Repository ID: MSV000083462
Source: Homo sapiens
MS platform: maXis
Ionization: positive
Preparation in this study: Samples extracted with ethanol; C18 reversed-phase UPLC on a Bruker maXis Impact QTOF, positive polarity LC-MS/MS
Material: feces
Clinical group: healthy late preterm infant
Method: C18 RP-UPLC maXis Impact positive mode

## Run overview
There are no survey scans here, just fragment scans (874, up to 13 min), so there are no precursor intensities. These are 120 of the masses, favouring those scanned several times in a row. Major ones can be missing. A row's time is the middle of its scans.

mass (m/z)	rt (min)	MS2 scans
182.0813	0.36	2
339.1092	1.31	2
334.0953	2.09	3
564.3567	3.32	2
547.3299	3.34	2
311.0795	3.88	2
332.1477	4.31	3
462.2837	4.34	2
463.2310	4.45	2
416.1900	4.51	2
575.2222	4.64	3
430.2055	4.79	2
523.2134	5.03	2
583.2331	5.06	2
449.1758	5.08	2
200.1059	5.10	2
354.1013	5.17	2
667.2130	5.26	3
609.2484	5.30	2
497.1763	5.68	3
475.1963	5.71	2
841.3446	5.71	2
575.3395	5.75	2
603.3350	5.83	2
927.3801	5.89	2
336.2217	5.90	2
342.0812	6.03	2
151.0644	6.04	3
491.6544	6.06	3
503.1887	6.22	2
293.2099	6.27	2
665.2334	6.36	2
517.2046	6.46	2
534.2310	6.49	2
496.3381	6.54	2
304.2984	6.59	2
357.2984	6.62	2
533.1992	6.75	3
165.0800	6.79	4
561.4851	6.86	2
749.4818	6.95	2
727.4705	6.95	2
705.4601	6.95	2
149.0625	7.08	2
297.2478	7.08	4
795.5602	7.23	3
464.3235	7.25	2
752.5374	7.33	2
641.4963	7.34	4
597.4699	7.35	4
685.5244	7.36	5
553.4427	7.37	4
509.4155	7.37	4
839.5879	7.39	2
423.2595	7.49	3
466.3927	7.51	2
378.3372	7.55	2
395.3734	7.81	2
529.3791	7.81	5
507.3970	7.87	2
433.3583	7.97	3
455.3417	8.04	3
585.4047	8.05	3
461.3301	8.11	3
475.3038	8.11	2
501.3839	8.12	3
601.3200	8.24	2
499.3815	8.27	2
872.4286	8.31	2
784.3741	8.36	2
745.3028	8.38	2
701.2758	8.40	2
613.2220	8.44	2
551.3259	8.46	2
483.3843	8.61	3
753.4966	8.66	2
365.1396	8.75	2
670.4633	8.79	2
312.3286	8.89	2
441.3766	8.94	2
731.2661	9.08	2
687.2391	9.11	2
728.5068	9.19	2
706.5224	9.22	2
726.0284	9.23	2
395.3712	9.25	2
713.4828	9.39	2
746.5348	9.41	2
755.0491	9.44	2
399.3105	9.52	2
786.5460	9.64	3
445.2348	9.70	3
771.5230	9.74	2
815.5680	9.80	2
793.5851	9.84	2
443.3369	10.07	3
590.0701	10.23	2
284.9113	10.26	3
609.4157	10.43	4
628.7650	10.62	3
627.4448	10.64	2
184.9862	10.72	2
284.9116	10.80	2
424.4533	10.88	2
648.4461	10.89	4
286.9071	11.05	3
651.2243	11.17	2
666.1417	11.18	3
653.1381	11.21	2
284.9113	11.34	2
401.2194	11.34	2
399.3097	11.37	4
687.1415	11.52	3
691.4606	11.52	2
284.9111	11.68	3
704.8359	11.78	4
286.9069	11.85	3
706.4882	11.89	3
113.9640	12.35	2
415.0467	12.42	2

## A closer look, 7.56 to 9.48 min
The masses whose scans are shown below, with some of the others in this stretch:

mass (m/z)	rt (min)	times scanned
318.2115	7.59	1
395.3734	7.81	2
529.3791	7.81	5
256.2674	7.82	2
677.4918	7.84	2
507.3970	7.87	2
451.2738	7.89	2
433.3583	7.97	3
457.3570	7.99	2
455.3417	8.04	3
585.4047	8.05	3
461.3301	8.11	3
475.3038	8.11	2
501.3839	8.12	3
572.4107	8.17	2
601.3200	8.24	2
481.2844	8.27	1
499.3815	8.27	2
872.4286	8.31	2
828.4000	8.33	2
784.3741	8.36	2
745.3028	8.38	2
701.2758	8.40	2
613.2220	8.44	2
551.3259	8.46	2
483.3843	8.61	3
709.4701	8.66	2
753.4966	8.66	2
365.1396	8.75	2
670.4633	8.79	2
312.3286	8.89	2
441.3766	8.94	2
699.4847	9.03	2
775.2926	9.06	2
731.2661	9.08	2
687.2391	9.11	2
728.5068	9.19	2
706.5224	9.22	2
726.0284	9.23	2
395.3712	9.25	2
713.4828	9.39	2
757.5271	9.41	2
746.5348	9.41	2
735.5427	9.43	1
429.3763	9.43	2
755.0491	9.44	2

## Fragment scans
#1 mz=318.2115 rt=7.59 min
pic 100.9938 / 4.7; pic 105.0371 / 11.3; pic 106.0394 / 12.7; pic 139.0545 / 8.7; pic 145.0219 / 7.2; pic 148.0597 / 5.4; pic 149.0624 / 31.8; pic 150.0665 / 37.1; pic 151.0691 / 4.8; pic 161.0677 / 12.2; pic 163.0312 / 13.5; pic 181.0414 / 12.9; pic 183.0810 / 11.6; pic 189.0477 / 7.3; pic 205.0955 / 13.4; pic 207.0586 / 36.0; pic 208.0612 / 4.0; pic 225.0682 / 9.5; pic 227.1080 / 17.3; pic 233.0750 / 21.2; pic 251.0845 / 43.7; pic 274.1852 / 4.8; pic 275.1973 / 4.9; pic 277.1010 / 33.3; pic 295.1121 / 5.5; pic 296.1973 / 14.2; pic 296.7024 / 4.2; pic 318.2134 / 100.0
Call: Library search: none. No confident formula. Small ions: 106.0394 C5H4N3+.

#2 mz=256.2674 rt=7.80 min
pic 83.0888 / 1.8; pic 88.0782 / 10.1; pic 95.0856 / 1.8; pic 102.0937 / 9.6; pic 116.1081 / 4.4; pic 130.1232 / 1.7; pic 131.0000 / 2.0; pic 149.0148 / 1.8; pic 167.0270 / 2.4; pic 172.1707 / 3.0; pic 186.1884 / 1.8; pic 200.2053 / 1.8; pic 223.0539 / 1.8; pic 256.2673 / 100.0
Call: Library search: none. No confident formula. Mass differences fit C4H8 to 200.2053.

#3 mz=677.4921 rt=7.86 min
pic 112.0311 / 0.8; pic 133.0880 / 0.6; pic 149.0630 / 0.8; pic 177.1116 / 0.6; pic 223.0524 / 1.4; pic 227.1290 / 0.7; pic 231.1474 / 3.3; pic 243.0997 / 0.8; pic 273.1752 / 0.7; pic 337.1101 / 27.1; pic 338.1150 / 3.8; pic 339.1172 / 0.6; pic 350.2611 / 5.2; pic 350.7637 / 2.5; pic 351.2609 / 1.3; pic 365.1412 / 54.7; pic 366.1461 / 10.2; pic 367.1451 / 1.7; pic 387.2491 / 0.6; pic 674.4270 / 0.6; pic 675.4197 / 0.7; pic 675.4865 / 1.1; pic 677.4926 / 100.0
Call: Tentative composition C38H70NaO8+. This ion alone may not settle the call.

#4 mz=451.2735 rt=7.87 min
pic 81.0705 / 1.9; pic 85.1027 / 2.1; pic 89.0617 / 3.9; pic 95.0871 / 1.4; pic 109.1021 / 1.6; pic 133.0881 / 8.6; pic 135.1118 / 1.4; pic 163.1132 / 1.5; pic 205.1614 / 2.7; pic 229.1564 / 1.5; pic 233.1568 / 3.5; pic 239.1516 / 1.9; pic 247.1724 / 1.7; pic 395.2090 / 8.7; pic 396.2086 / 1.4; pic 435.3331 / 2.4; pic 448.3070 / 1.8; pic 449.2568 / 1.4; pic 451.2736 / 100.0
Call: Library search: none. No confident formula. Small ions: 135.1118 C5H15N2O2+, 81.0705 C6H9+.

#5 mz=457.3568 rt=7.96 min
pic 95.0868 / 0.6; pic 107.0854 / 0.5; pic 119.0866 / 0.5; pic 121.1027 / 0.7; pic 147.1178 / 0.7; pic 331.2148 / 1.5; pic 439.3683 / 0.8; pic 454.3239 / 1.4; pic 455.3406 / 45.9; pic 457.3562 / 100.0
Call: Tentative composition C30H47O3+. The selected precursor is its M+2 isotope peak.

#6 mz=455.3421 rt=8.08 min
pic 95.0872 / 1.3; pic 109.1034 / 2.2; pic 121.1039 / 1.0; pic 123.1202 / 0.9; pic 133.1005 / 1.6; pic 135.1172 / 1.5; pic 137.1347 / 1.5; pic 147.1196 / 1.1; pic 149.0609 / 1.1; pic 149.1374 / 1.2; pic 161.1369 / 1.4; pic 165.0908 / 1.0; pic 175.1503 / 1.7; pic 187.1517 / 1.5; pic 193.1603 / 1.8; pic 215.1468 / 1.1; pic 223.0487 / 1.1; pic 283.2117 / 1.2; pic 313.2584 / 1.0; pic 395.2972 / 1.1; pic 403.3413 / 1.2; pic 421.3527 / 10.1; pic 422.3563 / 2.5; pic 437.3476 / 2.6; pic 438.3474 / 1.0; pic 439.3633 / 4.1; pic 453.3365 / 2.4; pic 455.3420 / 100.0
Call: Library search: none. No confident formula. Small ions: 135.1172 C10H15+, 133.1005 C10H13+.

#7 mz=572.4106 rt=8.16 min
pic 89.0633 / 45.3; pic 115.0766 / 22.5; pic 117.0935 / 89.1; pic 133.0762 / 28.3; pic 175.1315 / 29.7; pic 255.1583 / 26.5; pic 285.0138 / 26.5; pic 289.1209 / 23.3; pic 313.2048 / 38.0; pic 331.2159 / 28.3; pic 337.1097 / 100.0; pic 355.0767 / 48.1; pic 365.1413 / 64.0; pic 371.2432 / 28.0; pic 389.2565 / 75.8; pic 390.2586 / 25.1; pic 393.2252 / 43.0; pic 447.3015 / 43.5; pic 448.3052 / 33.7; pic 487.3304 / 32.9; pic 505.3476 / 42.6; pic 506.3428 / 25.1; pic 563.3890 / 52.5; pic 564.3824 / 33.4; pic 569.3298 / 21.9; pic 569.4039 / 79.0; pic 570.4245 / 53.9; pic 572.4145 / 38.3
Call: Tentative composition C31H58NO8+. The call may need more than this one scan. Much of the strong signal is not assigned to this ion.

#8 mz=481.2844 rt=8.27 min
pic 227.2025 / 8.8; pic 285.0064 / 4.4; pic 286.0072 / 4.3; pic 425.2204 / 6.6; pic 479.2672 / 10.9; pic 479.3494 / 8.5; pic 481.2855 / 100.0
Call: Tentative composition C32H37N2O2+. This scan alone may not settle the call.

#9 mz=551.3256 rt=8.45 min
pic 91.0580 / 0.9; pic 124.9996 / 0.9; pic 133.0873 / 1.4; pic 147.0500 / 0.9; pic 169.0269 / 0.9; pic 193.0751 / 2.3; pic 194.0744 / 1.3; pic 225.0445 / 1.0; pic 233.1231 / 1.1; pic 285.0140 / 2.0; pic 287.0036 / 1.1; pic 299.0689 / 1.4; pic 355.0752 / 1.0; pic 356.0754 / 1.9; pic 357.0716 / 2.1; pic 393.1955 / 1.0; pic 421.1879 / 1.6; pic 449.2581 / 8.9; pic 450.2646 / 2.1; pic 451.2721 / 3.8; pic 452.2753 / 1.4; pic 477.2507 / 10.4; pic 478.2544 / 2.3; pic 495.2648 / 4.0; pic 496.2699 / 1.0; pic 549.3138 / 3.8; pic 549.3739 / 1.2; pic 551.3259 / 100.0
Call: Tentative composition C33H44FN2O4+. This scan alone may not settle the call.

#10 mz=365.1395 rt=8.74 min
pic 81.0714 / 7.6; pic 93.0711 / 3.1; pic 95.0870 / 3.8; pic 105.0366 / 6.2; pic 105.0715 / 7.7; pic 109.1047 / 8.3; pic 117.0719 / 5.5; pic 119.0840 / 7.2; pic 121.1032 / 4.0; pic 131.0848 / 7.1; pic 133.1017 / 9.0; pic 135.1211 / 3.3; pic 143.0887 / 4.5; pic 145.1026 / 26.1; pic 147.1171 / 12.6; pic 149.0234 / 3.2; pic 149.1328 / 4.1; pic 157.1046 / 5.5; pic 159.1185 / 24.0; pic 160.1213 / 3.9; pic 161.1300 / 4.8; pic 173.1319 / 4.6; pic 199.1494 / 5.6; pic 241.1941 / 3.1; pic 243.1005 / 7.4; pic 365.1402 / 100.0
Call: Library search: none. No confident formula. Small ions: 173.1319 C13H17+, 149.1328 C11H17+, 147.1171 C11H15+, 133.1017 C10H13+, 131.0848 C10H11+.

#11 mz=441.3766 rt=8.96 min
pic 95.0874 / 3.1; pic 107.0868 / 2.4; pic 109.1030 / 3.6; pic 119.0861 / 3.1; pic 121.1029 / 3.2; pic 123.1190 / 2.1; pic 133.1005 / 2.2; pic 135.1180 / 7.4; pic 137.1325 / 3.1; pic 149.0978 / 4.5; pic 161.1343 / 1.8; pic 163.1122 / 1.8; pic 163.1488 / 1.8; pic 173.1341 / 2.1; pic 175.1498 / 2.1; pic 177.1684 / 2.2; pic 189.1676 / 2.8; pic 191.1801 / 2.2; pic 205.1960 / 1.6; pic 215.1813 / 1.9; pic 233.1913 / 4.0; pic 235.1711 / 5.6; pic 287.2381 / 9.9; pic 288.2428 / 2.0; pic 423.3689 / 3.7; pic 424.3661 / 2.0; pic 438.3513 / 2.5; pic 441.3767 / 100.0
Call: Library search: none. No confident formula. Small ions: 163.1122 C11H15O+, 137.1325 C10H17+, 133.1005 C10H13+.

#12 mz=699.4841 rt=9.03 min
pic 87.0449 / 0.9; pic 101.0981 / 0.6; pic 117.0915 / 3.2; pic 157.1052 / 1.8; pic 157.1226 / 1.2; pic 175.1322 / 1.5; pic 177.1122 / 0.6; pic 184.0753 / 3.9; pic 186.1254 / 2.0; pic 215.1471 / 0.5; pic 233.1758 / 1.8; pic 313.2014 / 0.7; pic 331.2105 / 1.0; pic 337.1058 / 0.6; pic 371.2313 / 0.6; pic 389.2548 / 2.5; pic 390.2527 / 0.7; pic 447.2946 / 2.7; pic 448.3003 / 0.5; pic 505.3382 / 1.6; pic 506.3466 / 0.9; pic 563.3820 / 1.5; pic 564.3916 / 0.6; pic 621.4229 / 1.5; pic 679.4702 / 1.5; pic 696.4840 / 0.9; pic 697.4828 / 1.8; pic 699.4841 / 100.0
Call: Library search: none. No confident formula. Small ions: 157.1226 C9H17O2+, 117.0915 C6H13O2+.

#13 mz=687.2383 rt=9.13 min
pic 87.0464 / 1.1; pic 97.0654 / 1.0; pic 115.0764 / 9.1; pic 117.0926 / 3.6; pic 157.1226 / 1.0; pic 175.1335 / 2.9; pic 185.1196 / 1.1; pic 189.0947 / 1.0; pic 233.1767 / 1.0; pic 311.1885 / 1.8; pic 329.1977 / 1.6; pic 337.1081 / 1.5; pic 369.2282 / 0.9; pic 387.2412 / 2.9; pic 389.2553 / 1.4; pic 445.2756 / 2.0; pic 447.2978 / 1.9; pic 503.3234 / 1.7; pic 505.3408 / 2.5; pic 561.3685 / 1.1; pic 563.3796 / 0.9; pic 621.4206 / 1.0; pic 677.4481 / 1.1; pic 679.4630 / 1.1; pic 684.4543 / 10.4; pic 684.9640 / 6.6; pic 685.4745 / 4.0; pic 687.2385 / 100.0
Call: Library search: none. No confident formula. Small ions: 157.1226 C9H17O2+, 97.0654 C6H9O+.

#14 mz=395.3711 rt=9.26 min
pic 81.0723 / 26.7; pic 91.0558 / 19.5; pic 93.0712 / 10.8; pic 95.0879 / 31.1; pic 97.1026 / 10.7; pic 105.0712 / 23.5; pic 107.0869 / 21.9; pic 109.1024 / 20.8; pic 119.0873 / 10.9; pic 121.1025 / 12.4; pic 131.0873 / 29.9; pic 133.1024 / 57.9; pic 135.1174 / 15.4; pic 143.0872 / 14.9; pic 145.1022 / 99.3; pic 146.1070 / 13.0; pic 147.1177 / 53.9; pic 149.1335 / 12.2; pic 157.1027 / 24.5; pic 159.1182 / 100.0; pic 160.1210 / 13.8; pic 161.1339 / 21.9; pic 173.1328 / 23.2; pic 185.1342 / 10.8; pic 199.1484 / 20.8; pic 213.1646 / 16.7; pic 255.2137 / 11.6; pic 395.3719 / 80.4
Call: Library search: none. No confident formula. Small ions: 173.1328 C13H17+.

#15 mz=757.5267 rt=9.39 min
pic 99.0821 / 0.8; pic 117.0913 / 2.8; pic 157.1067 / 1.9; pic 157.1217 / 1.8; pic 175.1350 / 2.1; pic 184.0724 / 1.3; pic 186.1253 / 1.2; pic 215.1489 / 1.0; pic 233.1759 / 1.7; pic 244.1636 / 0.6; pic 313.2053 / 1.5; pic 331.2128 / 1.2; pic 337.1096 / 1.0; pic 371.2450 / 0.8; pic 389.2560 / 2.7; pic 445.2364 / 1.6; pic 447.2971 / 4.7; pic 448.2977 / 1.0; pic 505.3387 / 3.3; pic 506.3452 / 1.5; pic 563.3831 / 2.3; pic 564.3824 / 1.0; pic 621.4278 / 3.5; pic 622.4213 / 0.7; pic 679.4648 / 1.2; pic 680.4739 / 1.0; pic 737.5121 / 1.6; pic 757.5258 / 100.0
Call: Tentative composition C42H75N2NaO6P+. This ion alone may not settle the call.
Peak assignments: 117.0913: C6H13O2+; 157.1217: C9H17O2+; 186.1253: C11H17NNa+; 233.1759: C15H23NO+•; 445.2364: C23H37NNaO4P+•; 564.3824: C32H55NO5P+; 621.4278: C36H62O6P+; 680.4739: C40H68NNaO4P+ (loss of C2H7NO2); 757.5258: C42H75N2NaO6P+ (precursor)

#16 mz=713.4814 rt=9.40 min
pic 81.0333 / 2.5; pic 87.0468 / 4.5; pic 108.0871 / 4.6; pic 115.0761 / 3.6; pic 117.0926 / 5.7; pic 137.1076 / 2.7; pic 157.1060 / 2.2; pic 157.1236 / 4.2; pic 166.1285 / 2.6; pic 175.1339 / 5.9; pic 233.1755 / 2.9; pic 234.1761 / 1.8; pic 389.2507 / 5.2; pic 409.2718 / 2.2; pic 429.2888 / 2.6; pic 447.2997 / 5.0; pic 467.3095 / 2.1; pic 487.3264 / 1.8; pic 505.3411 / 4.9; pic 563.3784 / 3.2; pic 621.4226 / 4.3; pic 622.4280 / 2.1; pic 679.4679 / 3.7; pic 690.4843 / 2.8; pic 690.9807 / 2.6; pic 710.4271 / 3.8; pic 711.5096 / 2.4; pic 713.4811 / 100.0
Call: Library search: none. No confident formula. Small ions: 137.1076 C8H13N2+, 81.0333 C5H5O+.

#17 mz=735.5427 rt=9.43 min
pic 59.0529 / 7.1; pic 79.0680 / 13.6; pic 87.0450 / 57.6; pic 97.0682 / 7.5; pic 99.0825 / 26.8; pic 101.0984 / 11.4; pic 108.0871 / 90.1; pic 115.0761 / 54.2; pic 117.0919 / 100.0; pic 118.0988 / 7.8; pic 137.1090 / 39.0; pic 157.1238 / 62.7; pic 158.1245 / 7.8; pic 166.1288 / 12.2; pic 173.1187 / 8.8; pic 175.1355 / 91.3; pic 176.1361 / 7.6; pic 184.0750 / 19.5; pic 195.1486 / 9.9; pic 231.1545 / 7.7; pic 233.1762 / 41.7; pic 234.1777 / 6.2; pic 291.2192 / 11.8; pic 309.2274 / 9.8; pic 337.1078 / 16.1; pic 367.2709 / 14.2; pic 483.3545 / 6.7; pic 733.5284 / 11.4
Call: Tentative composition C42H76N2O6P+. This scan alone may not settle the call.

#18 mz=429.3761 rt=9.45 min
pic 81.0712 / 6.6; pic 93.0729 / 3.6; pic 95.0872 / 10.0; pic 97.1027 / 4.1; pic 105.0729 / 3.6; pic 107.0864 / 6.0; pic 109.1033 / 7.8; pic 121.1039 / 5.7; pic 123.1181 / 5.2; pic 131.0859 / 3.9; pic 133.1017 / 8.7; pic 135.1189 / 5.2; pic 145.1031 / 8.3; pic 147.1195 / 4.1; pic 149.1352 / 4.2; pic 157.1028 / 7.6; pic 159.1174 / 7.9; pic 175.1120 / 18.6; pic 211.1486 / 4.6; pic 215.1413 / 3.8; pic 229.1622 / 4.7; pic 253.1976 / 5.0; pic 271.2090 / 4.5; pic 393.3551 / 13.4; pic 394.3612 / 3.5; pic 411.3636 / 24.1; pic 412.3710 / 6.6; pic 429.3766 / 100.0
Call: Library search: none. No confident formula. Mass differences fit 2 H2O to 393.3551. Small ions: 133.1017 C10H13+, 131.0859 C10H11+.

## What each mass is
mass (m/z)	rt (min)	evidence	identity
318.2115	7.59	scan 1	no label
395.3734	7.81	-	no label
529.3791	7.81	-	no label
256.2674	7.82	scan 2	no label
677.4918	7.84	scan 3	tentatively C38H70NaO8+
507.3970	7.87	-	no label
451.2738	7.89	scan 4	no label
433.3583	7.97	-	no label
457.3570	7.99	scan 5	perhaps an isotope peak of C30H47O3+
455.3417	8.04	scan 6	no label
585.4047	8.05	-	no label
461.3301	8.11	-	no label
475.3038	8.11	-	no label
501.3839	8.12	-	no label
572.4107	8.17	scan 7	tentatively C31H58NO8+ (the spectrum may be mixed)
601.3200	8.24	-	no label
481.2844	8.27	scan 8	tentatively C32H37N2O2+
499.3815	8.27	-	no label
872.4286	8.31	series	probably a PEG-type polymer or detergent, in a series with steps of C2H4O
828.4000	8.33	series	probably a PEG-type polymer or detergent, in a series with steps of C2H4O
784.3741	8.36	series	probably a PEG-type polymer or detergent, in a series with steps of C2H4O
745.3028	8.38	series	probably a PEG-type polymer or detergent, in a series with steps of C2H4O
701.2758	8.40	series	probably a PEG-type polymer or detergent, in a series with steps of C2H4O
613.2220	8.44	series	probably a PEG-type polymer or detergent, in a series with steps of C2H4O
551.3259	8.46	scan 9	tentatively C33H44FN2O4+
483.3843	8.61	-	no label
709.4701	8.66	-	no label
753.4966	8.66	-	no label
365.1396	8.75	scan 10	no label
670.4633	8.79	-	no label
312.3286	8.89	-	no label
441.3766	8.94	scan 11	no label
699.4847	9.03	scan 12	no label
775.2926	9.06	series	probably a PEG-type polymer or detergent, in a series with steps of C2H4O
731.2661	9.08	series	probably a PEG-type polymer or detergent, in a series with steps of C2H4O
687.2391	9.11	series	probably a PEG-type polymer or detergent, in a series with steps of C2H4O
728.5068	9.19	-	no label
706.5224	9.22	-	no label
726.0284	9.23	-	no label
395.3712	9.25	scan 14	no label
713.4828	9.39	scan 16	no label
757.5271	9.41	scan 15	tentatively C42H75N2NaO6P+
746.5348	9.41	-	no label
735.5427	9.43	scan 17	tentatively C42H76N2O6P+
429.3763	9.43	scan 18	no label
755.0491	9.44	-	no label